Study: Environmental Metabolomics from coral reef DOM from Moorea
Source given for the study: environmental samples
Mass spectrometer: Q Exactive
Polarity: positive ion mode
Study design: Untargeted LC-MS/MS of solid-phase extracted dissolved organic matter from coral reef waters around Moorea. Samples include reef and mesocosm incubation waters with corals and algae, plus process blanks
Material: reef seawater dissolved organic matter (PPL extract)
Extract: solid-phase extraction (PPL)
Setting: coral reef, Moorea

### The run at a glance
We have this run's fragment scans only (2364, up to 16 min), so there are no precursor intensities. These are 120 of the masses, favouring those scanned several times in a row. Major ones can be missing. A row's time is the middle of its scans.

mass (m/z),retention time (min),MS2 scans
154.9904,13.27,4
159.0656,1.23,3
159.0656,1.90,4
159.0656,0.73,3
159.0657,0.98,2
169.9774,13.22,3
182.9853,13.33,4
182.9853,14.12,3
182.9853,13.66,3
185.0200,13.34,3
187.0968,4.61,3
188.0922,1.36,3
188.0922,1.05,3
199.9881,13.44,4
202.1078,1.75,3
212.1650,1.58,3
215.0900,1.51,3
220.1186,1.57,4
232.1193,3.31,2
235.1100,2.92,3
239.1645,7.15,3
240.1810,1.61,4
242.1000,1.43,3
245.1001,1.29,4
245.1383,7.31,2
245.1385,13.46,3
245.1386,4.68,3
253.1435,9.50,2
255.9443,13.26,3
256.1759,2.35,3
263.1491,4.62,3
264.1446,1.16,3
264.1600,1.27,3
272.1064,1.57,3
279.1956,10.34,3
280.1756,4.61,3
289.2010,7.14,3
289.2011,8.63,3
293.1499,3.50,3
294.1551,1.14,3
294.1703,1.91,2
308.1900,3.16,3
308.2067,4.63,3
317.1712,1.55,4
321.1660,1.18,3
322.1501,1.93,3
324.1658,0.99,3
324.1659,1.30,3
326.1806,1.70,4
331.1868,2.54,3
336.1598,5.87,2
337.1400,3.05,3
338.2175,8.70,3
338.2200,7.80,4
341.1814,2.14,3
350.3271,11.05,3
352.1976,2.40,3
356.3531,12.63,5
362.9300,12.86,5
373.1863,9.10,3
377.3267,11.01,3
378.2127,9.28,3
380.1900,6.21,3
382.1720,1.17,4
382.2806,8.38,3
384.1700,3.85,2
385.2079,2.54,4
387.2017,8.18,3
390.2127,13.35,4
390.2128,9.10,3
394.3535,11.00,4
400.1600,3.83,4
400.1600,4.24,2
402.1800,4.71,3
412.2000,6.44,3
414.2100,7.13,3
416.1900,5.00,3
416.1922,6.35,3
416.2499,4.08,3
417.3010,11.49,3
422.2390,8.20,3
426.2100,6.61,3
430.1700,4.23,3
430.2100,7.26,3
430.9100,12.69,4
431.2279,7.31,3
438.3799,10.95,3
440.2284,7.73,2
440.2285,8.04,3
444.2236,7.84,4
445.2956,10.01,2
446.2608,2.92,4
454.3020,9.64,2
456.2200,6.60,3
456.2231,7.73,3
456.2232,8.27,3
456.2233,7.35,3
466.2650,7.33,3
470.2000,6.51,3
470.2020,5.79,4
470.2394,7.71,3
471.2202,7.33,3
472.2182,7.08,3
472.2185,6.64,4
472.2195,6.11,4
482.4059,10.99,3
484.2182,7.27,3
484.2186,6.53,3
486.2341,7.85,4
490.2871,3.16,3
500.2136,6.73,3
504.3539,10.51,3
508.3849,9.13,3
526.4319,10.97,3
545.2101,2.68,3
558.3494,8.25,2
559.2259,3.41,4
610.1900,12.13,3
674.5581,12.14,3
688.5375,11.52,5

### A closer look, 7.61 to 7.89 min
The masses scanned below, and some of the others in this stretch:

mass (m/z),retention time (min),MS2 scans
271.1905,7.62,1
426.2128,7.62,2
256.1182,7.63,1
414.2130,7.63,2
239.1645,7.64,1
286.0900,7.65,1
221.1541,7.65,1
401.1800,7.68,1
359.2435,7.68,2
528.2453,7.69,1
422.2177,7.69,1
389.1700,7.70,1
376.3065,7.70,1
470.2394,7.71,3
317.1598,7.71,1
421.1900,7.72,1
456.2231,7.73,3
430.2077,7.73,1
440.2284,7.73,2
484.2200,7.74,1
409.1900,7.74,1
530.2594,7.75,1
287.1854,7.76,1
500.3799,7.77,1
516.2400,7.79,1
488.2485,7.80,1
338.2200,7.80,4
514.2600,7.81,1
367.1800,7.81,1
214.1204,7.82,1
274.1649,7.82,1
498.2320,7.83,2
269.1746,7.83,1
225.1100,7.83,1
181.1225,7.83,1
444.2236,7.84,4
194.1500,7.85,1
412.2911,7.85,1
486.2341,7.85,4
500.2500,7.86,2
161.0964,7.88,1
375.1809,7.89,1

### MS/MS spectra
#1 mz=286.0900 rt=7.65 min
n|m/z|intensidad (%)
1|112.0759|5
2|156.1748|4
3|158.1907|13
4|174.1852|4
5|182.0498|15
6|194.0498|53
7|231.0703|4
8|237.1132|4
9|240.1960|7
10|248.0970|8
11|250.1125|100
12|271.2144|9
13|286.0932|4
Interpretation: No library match. No confident formula. Losses from the precursor: HCl to 250.1125.

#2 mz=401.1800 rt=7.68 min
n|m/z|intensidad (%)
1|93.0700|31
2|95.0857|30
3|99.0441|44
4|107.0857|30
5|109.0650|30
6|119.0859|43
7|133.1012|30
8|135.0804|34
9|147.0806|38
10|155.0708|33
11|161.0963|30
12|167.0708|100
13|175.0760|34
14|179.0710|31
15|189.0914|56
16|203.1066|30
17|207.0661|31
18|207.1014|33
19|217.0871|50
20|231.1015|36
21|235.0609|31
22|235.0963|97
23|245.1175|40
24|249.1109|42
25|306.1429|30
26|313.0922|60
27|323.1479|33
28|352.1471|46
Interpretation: Likely formula C19H28O9 ([M+H]+, ion C19H29O9+). This scan alone may not settle the call.
Peak formulas, by exact mass: 93.0700: C7H9+; 95.0857: C7H11+; 99.0441: C5H7O2+; 107.0857: C8H11+; 109.0650: C7H9O+; 119.0859: C9H11+; 133.1012: C10H13+; 135.0804: C9H11O+; 147.0806: C10H11O+; 155.0708: C8H11O3+; 161.0963: C11H13O+; 167.0708: C9H11O3+; 175.0760: C11H11O2+; 179.0710: C10H11O3+; 189.0914: C12H13O2+; 203.1066: C13H15O2+; 207.0661: C11H11O4+; 207.1014: C12H15O3+; 217.0871: C13H13O3+; 235.0963: C13H15O4+; 313.0922: C14H17O8+ (loss of C5H12O)

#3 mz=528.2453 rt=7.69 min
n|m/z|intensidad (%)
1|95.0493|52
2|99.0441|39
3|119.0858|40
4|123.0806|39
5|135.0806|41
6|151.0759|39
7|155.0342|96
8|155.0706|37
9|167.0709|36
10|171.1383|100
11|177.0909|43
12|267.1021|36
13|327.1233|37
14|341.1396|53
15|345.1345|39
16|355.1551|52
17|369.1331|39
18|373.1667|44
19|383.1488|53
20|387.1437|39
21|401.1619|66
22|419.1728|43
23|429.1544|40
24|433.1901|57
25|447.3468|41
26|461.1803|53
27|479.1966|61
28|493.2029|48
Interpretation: Tentative composition C25H38NO11+.
Peak formulas, by exact mass: 95.0493: C6H7O+; 99.0441: C5H7O2+; 119.0858: C9H11+; 123.0806: C8H11O+; 135.0806: C9H11O+; 151.0759: C9H11O2+; 155.0342: C7H7O4+; 155.0706: C8H11O3+; 167.0709: C9H11O3+; 171.1383: C10H19O2+; 177.0909: C11H13O2+; 267.1021: C17H15O3+; 383.1488: C22H23O6+; 429.1544: C23H25O8+; 461.1803: C24H29O9+

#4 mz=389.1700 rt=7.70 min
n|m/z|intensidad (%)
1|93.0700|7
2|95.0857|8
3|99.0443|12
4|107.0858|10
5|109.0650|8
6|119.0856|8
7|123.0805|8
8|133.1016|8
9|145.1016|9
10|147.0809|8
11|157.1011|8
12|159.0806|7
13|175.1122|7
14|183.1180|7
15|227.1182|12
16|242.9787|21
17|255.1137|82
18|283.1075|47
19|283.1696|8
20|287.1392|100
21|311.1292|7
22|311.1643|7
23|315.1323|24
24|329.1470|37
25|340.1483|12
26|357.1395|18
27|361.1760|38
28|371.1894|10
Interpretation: Likely formula C20H24N2O6 ([M+H]+, ion C20H25N2O6+).
Peak formulas, by exact mass: 93.0700: C7H9+; 95.0857: C7H11+; 99.0443: C5H7O2+; 107.0858: C8H11+; 109.0650: C7H9O+; 119.0856: C9H11+; 123.0805: C8H11O+; 133.1016: C10H13+; 145.1016: C11H13+; 147.0809: C10H11O+; 157.1011: C12H13+; 159.0806: C11H11O+; 175.1122: C12H15O+; 183.1180: C14H15+; 227.1182: C14H15N2O+; 255.1137: C15H15N2O2+; 283.1075: C16H15N2O3+; 283.1696: C19H23O2+; 287.1392: C16H19N2O3+; 311.1292: C19H19O4+ (loss of CH6N2O2); 361.1760: C19H25N2O5+ (loss of CO)

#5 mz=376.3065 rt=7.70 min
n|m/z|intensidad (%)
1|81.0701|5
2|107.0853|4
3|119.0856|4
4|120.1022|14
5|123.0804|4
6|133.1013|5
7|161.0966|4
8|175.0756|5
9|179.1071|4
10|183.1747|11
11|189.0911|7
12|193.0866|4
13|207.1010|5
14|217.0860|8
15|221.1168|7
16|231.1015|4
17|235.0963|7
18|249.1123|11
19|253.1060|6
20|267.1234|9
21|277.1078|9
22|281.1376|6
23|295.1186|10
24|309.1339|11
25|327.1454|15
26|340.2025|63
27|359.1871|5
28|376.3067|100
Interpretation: Composition C20H42NO5+; not identified further. This scan alone may not settle the call.

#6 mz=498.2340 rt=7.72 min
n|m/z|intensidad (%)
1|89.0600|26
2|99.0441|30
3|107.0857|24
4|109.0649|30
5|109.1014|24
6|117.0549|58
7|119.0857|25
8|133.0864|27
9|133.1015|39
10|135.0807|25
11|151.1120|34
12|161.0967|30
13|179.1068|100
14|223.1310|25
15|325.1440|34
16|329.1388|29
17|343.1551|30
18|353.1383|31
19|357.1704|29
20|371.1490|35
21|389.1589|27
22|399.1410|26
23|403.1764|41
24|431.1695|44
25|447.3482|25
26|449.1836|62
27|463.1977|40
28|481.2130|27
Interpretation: Likely formula C24H32O10 ([M+NH4]+, ion C24H36NO10+).
Peak formulas, by exact mass: 89.0600: C4H9O2+; 99.0441: C5H7O2+; 107.0857: C8H11+; 109.0649: C7H9O+; 109.1014: C8H13+; 117.0549: C5H9O3+; 119.0857: C9H11+; 133.0864: C6H13O3+; 133.1015: C10H13+; 135.0807: C9H11O+; 151.1120: C10H15O+; 161.0967: C11H13O+; 179.1068: C11H15O2+; 353.1383: C21H21O5+; 357.1704: C21H25O5+; 371.1490: C21H23O6+; 389.1589: C21H25O7+; 403.1764: C22H27O7+; 431.1695: C23H27O8+; 463.1977: C24H31O9+ (loss of H2O + NH3)

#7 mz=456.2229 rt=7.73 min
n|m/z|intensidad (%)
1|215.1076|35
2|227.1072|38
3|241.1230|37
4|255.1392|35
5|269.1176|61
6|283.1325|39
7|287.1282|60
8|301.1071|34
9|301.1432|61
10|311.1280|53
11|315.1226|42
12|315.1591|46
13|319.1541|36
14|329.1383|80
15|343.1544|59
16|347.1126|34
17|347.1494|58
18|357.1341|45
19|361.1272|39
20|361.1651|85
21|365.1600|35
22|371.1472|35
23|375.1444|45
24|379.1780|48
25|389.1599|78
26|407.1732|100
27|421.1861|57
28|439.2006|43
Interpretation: Likely formula C22H30O9 ([M+NH4]+, ion C22H34NO9+).
Peak formulas, by exact mass: 215.1076: C14H15O2+; 227.1072: C15H15O2+; 241.1230: C16H17O2+; 311.1280: C19H19O4+; 315.1591: C19H23O4+; 319.1541: C18H23O5+; 329.1383: C19H21O5+; 343.1544: C20H23O5+; 347.1494: C19H23O6+; 357.1341: C20H21O6+; 361.1651: C20H25O6+; 365.1600: C19H25O7+ (loss of C3H9NO2); 375.1444: C20H23O7+; 389.1599: C21H25O7+; 421.1861: C22H29O8+ (loss of H2O + NH3)

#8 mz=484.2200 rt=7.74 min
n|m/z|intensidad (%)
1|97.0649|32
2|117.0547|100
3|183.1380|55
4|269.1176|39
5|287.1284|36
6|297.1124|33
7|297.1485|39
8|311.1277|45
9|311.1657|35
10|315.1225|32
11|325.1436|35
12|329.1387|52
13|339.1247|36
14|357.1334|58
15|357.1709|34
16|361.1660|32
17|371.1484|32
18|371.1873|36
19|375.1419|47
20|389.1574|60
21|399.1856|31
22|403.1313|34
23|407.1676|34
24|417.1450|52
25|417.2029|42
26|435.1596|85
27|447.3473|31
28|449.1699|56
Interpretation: Tentative composition C23H34NO10+. This scan alone may not settle the call.

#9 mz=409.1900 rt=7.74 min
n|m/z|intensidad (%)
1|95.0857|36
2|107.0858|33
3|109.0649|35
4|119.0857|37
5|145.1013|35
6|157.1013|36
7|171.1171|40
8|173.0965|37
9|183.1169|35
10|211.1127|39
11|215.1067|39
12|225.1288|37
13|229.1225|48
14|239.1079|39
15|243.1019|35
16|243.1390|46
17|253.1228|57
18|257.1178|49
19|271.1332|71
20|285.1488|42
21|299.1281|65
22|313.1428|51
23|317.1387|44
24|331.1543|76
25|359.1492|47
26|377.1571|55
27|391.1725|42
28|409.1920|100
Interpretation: Reads as calcium adduct ion (CaC17H36NO5Cl+).

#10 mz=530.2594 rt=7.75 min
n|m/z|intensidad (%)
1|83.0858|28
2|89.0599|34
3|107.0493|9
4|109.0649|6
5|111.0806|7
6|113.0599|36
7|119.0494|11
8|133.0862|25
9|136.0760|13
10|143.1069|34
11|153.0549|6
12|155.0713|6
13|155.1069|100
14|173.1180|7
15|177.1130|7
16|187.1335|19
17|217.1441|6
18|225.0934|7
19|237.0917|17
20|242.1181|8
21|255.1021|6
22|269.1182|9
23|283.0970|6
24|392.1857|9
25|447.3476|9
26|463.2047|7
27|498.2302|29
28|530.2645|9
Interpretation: Tentative composition C25H40NO11+. This spectrum alone may not be enough to confirm it.
Peak formulas, by exact mass: 83.0858: C6H11+; 89.0599: C4H9O2+; 107.0493: C7H7O+; 109.0649: C7H9O+; 111.0806: C7H11O+; 113.0599: C6H9O2+; 119.0494: C8H7O+; 133.0862: C6H13O3+; 143.1069: C8H15O2+; 153.0549: C8H9O3+; 155.0713: C8H11O3+; 155.1069: C9H15O2+; 173.1180: C9H17O3+; 177.1130: C8H17O4+; 187.1335: C10H19O3+; 217.1441: C11H21O4+; 237.0917: C16H13O2+; 242.1181: C15H16NO2+; 255.1021: C16H15O3+; 269.1182: C17H17O3+; 283.0970: C17H15O4+; 530.2645: C25H40NO11+ precursor

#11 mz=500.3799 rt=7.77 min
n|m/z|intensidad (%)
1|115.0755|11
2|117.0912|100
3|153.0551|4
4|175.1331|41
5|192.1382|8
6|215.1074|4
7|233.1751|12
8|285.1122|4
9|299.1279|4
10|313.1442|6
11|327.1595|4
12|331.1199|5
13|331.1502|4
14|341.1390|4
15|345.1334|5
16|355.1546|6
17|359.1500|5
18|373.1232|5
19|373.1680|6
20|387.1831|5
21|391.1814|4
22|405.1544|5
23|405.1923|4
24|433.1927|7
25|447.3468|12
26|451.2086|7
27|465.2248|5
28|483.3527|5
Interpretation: Tentatively PPG (8), CC(O)COC(C)COC(C)COC(C)COC(C)COC(C)COC(C)COC(C)CO (C24H50O9, [M+NH4]+). This scan alone may not settle the call.
Possible structures for C24H50O9 [M+NH4]+ (probability): PPG (8), CC(O)COC(C)COC(C)COC(C)COC(C)COC(C)COC(C)COC(C)CO 59%; other 41%
Peak formulas, by exact mass: 115.0755: C6H11O2+; 117.0912: C6H13O2+; 153.0551: C8H9O3+; 175.1331: C9H19O3+; 192.1382: C12H18NO+; 215.1074: C14H15O2+; 233.1751: C12H25O4+; 483.3527: C24H51O9+ (loss of NH3)

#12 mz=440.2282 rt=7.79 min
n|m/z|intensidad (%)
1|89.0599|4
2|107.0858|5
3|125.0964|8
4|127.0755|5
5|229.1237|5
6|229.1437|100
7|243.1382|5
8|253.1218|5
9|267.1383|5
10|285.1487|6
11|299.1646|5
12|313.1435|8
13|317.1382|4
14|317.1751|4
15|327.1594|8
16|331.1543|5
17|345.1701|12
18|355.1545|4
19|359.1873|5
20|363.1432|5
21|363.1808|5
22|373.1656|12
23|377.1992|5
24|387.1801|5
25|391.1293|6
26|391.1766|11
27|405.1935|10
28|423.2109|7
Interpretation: Likely formula C22H30O8 ([M+NH4]+, ion C22H34NO8+).
Peak formulas, by exact mass: 89.0599: C4H9O2+; 107.0858: C8H11+; 125.0964: C8H13O+; 127.0755: C7H11O2+; 229.1237: C15H17O2+; 229.1437: C12H21O4+; 243.1382: C16H19O2+; 299.1646: C19H23O3+; 313.1435: C19H21O4+; 317.1751: C19H25O4+; 327.1594: C20H23O4+; 331.1543: C19H23O5+; 345.1701: C20H25O5+; 355.1545: C21H23O5+; 363.1808: C20H27O6+ (loss of C2H7NO2); 373.1656: C21H25O6+; 387.1801: C22H27O6+ (loss of 2 H2O + NH3); 391.1766: C21H27O7+

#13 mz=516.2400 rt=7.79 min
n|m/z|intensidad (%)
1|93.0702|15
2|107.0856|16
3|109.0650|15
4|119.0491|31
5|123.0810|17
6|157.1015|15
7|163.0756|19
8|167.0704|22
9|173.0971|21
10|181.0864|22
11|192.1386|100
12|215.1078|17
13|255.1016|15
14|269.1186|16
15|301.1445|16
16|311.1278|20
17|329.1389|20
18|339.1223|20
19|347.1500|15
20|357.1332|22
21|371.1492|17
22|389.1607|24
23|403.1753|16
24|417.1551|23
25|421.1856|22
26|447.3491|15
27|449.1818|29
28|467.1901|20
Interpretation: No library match. No confident formula. Low-mass fragments fit 157.1015 C12H13+, 123.0810 C8H11O+, 109.0650 C7H9O+, 107.0856 C8H11+, 93.0702 C7H9+.

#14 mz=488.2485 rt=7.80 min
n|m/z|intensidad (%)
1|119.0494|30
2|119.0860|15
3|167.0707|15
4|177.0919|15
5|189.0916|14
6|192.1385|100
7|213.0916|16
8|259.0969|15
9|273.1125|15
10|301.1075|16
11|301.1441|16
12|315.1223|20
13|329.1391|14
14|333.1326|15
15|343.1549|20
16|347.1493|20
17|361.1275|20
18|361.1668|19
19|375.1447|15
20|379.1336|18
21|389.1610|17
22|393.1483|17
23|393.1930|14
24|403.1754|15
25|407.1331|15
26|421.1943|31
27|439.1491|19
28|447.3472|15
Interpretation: Tentative composition C23H38NO10+. Another ion of the same compound would help confirm this.
Peak formulas, by exact mass: 119.0494: C8H7O+; 119.0860: C9H11+; 167.0707: C9H11O3+; 177.0919: C11H13O2+; 189.0916: C12H13O2+; 192.1385: C12H18NO+; 213.0916: C14H13O2+; 259.0969: C15H15O4+; 343.1549: C20H23O5+; 375.1447: C20H23O7+; 389.1610: C21H25O7+; 403.1754: C22H27O7+; 421.1943: C18H31NO10+•

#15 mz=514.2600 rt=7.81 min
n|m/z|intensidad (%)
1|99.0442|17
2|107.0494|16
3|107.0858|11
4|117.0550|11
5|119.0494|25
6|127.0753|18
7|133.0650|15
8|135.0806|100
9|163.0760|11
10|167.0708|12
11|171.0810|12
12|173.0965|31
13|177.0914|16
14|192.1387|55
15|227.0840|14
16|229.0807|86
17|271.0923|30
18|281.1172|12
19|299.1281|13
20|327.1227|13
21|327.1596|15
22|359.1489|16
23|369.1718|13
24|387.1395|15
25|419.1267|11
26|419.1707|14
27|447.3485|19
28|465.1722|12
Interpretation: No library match. No confident formula. Low-mass fragments fit 167.0708 C9H11O3+, 135.0806 C9H11O+, 127.0753 C7H11O2+, 117.0550 C5H9O3+, 107.0858 C8H11+, 107.0494 C7H7O+, 99.0442 C5H7O2+.

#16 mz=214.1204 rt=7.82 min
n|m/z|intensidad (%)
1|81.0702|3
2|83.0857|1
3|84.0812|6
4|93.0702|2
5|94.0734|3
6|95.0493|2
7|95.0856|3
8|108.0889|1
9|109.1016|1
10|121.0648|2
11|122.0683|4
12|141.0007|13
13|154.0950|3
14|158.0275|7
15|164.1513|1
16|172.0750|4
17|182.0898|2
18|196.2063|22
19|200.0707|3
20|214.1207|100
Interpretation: Composition C12H17NNaO+; not identified further. Another ion of the same compound would help confirm this.

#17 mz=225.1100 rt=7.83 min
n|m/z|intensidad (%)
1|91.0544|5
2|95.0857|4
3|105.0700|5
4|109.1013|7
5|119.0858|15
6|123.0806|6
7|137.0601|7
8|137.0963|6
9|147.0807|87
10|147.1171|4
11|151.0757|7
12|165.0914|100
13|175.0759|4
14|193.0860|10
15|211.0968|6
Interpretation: Tentative composition C10H18NaO4+. This spectrum alone may not be enough to confirm it.
Peak formulas, by exact mass: 91.0544: C7H7+; 95.0857: C7H11+; 105.0700: C8H9+; 109.1013: C8H13+; 119.0858: C9H11+; 123.0806: C8H11O+; 137.0601: C8H9O2+; 137.0963: C9H13O+; 147.0807: C10H11O+; 151.0757: C9H11O2+; 165.0914: C10H13O2+

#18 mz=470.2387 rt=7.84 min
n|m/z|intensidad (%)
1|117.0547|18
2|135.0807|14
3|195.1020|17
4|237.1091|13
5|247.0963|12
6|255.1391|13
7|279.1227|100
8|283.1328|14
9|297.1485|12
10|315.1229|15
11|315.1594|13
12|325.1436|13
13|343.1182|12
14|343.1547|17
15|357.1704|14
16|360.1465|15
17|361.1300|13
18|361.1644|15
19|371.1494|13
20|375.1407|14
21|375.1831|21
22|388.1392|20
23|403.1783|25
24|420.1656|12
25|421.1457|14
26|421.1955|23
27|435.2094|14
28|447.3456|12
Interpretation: Likely formula C23H32O9 ([M+NH4]+, ion C23H36NO9+).

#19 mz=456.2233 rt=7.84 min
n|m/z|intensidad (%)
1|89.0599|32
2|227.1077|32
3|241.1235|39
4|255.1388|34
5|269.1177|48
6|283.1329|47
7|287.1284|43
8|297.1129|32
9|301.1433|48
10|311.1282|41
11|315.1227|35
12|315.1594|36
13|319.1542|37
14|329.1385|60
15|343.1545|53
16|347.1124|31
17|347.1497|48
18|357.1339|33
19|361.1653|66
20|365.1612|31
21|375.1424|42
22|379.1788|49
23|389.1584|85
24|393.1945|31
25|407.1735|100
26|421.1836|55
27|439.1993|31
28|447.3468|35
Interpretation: Likely formula C22H30O9 ([M+NH4]+, ion C22H34NO9+).

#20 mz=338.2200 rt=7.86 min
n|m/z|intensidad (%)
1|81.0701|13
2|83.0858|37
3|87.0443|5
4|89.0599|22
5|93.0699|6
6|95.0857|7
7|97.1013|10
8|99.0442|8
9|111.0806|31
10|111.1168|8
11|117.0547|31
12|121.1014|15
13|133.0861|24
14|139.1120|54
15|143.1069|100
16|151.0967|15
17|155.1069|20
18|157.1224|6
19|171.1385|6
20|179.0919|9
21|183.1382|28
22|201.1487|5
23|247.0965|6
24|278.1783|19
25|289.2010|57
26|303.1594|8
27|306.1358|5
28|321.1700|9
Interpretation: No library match. No confident formula. Low-mass fragments fit 171.1385 C10H19O2+, 157.1224 C9H17O2+, 143.1069 C8H15O2+, 139.1120 C9H15O+, 133.0861 C6H13O3+, 121.1014 C9H13+, 117.0547 C5H9O3+, 111.1168 C8H15+, 111.0806 C7H11O+, 99.0442 C5H7O2+, 97.1013 C7H13+, 95.0857 C7H11+, 93.0699 C7H9+, 89.0599 C4H9O2+, 83.0858 C6H11+, 81.0701 C6H9+.

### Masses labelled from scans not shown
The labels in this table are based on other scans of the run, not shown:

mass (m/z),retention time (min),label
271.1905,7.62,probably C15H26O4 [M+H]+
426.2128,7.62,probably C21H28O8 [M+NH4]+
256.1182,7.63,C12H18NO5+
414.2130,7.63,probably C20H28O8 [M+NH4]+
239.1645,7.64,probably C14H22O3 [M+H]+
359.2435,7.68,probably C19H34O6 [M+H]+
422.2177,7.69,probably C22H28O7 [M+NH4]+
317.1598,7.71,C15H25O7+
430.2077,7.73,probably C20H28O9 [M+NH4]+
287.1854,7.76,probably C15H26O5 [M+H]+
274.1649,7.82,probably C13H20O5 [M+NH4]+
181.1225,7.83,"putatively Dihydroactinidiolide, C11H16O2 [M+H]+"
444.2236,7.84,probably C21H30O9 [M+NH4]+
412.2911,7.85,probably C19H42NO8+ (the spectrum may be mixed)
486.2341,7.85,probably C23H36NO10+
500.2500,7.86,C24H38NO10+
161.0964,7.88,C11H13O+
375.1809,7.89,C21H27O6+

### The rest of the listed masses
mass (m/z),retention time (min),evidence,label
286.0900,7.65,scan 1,unknown
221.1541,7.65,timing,probably [M+H-H2O]+ of the molecule that gives 239.1645 (C14H22O3)
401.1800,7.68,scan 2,probably C19H28O9 [M+H]+
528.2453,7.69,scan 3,tentatively C25H38NO11+
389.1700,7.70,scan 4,probably C20H24N2O6 [M+H]+
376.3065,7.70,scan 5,probably C20H42NO5+
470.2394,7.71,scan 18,probably C23H32O9 [M+NH4]+
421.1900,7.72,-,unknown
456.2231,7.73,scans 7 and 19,probably C22H30O9 [M+NH4]+
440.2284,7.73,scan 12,probably C22H30O8 [M+NH4]+
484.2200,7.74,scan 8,tentatively C23H34NO10+
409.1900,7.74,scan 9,probably a calcium adduct ion
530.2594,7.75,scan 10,tentatively C25H40NO11+
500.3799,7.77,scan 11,"tentatively PPG (8), C24H50O9 [M+NH4]+, usually a lab contaminant"
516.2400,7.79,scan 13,unknown
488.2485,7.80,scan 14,tentatively C23H38NO10+
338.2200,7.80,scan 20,unknown
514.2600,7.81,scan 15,unknown
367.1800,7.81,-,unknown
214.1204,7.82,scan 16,probably C12H17NNaO+
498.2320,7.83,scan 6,probably C24H32O10 [M+NH4]+
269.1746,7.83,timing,probably [M+H-H2O]+ of the molecule that gives 287.1854 (C15H26O5)
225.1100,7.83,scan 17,tentatively C10H18NaO4+
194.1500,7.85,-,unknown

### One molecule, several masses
- At 7.64 min, 2 masses probably come from one molecule, C14H22O3: 239.1645 [M+H]+ and 221.1541 [M+H-H2O]+.
- At 7.76 min, 2 masses probably come from one molecule, C15H26O5: 287.1854 [M+H]+ and 269.1746 [M+H-H2O]+.